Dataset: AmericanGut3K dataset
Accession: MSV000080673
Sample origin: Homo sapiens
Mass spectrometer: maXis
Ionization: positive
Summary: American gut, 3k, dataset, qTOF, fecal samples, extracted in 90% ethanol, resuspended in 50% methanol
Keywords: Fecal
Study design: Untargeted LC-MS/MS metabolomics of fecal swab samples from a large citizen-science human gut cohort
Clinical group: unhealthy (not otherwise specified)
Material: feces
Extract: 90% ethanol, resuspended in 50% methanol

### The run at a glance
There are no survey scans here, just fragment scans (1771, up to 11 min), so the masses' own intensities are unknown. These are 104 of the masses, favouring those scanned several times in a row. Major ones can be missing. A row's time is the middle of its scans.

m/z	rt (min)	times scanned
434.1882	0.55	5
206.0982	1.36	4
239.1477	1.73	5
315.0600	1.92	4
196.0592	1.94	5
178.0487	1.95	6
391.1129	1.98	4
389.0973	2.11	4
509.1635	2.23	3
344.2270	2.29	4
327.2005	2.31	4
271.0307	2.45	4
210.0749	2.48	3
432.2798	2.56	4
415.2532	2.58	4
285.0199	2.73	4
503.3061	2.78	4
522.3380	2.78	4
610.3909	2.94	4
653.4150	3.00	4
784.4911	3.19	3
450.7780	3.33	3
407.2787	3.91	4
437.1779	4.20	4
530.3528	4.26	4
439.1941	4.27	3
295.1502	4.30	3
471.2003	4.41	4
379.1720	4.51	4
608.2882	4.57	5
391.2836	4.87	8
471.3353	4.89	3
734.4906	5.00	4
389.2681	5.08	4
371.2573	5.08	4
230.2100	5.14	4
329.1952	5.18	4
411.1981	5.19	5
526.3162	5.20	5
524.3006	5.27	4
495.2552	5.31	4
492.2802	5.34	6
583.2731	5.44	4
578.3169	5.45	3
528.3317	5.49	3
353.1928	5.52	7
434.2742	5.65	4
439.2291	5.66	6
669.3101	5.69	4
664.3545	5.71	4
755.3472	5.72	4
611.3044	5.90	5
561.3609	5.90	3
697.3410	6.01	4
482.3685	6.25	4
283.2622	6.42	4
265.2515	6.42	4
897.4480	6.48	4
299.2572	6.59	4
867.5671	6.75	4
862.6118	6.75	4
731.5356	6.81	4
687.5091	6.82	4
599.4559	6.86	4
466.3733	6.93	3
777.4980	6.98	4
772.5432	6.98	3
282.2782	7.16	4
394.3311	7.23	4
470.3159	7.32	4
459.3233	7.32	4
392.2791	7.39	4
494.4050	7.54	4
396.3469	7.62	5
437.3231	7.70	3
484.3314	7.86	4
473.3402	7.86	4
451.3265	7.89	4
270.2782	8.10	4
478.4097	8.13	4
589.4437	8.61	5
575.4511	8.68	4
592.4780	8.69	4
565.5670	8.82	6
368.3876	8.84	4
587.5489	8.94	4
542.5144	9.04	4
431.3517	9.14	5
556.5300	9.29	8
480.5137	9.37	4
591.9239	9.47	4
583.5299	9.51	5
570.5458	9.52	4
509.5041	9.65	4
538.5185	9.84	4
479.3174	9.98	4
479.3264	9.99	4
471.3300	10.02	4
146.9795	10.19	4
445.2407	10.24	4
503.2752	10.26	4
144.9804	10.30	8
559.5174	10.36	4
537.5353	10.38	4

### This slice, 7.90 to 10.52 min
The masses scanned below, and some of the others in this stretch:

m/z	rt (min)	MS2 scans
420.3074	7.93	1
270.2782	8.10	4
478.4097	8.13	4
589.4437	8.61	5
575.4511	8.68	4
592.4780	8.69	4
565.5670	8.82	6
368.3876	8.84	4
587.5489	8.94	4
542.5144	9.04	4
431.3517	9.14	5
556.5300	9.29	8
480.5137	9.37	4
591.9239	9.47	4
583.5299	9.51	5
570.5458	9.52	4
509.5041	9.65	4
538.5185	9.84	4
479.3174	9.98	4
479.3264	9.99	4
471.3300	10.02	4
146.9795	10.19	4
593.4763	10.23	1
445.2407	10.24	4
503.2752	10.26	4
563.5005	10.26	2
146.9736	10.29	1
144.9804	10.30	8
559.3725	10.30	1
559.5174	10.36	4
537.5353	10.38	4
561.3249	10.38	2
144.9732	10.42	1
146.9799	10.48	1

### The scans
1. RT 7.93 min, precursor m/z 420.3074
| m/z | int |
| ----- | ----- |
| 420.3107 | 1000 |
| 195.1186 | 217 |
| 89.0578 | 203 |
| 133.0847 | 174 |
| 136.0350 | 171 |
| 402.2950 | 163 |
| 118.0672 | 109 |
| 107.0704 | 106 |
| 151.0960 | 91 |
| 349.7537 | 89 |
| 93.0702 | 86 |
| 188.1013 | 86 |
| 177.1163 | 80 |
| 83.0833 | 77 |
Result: The ion is C25H42NO4+. A better scan would help confirm this.

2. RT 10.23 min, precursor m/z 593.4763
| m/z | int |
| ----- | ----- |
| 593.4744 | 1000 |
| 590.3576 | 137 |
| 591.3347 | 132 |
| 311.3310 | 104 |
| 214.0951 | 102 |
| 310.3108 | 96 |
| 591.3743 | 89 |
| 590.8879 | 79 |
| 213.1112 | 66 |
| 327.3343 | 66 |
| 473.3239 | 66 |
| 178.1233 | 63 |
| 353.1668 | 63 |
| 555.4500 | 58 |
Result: Ion formula probably C36H65O6+. A better scan would help confirm this.

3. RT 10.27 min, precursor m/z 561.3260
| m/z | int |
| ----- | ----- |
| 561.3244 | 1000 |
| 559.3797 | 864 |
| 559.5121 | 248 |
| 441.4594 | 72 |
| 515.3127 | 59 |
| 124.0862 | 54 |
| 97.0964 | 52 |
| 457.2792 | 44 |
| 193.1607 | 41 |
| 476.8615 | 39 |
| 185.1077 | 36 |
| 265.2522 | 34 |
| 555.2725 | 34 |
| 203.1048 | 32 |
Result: Ion formula probably C28H49O11+. The call may need more than this one scan.

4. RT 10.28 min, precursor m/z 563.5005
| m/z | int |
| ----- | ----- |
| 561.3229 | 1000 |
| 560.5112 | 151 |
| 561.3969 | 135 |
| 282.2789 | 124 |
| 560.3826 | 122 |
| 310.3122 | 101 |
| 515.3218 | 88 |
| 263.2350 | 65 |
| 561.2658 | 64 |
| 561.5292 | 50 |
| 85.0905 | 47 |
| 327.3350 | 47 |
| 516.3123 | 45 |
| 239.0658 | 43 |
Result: The ion is C36H67O4+. A better scan would help confirm this. Much of the strong signal is not assigned to this ion.

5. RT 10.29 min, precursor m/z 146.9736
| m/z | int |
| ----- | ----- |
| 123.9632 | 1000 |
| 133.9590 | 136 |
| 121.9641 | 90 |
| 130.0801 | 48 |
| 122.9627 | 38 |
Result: Reads as inorganic or metal-containing ion. Estimated probability 0.80.

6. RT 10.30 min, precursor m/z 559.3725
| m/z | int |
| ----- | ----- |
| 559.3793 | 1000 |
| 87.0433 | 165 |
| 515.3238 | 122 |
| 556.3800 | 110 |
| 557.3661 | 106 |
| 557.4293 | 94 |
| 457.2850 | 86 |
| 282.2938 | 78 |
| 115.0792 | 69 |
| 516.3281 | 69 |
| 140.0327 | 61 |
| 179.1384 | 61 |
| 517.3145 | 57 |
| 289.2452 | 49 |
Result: By mass alone: 140.0327 C6H6NO3+, 87.0433 C4H7O2+.

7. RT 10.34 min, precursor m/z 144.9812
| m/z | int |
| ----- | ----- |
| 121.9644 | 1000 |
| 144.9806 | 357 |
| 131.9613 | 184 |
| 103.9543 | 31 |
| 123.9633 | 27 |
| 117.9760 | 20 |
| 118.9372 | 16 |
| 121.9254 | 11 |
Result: Reads as inorganic or metal-containing ion. Estimated probability 0.80.

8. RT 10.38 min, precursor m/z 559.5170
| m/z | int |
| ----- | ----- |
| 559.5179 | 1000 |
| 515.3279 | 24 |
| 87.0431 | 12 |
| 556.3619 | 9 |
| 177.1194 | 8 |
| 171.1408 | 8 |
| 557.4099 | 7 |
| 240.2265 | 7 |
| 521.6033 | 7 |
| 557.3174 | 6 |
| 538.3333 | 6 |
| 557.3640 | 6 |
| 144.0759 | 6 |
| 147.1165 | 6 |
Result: By mass alone: 147.1165 C11H15+, 87.0431 C4H7O2+.

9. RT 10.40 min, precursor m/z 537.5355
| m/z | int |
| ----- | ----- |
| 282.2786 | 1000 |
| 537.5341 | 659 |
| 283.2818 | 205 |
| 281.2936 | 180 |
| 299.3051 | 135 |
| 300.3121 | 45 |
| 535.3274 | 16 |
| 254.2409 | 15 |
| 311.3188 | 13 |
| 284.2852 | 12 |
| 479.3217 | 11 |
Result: Tentatively N-[2-(hexadecanoylamino)ethyl]hexadecanamide, CCCCCCCCCCCCCCCC(=O)NCCNC(=O)CCCCCCCCCCCCCCC or a related isomer (C34H68N2O2, [M+H]+). Estimated probability 0.68. Class: Fatty Acyls.
Fragment ions:
- 537.5341 = C34H69N2O2+ (precursor)
- 299.3051 = C18H39N2O+
- 282.2786 = C18H36NO+
- 281.2936 = C18H37N2+

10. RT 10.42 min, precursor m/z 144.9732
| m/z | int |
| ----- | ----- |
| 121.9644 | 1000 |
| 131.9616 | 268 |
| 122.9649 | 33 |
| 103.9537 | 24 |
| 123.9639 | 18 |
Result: Reads as inorganic or metal-containing ion. Estimated probability 0.80.

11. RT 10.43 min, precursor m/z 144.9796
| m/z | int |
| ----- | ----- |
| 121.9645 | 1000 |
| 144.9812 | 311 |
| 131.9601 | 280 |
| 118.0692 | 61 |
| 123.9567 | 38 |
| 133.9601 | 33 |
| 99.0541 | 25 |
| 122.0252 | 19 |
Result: Reads as inorganic or metal-containing ion. Estimated probability 0.80.

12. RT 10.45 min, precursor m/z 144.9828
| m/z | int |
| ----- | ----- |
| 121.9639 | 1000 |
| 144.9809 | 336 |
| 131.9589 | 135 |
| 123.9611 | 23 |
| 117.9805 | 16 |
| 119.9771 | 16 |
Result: Reads as inorganic or metal-containing ion. Estimated probability 0.80.

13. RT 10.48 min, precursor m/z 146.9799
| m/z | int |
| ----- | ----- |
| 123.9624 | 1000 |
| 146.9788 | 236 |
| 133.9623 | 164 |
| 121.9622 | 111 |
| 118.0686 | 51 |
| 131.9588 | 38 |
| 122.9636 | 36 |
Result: Reads as inorganic or metal-containing ion. Estimated probability 0.80.

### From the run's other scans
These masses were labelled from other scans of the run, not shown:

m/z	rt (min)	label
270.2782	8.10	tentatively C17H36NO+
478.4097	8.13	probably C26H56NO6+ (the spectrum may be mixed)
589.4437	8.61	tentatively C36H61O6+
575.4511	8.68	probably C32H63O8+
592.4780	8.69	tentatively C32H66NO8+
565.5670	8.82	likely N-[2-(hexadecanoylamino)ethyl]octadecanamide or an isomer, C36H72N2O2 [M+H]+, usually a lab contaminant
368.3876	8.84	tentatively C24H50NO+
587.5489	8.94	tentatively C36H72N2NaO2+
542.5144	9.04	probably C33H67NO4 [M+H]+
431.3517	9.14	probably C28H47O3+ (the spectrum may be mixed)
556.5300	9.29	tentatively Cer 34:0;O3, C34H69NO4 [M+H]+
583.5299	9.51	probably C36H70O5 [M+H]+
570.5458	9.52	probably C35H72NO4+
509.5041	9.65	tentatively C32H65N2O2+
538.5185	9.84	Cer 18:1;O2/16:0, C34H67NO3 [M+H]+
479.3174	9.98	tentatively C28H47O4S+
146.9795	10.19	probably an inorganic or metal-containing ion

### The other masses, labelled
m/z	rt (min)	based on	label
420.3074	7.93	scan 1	probably C25H42NO4+
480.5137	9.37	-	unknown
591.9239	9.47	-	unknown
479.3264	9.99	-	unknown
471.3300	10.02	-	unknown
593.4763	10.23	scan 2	tentatively C36H65O6+
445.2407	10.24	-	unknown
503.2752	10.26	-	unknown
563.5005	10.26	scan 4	probably C36H67O4+ (the spectrum may be mixed)
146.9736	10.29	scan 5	probably an inorganic or metal-containing ion
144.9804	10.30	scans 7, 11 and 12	probably an inorganic or metal-containing ion
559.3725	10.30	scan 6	unknown
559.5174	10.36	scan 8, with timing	probably [M+Na]+ of the molecule that gives 537.5353 (tentatively N-[2-(hexadecanoylamino)ethyl]hexadecanamide or an isomer), usually a lab contaminant
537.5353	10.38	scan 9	tentatively N-[2-(hexadecanoylamino)ethyl]hexadecanamide or an isomer, C34H68N2O2 [M+H]+, usually a lab contaminant
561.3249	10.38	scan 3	tentatively C28H49O11+
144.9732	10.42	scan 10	probably an inorganic or metal-containing ion
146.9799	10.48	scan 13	probably an inorganic or metal-containing ion

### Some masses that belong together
- At 10.38 min, 2 masses probably come from one molecule, tentatively N-[2-(hexadecanoylamino)ethyl]hexadecanamide or an isomer (C34H68N2O2), usually a lab contaminant: 537.5353 [M+H]+ and 559.5174 [M+Na]+.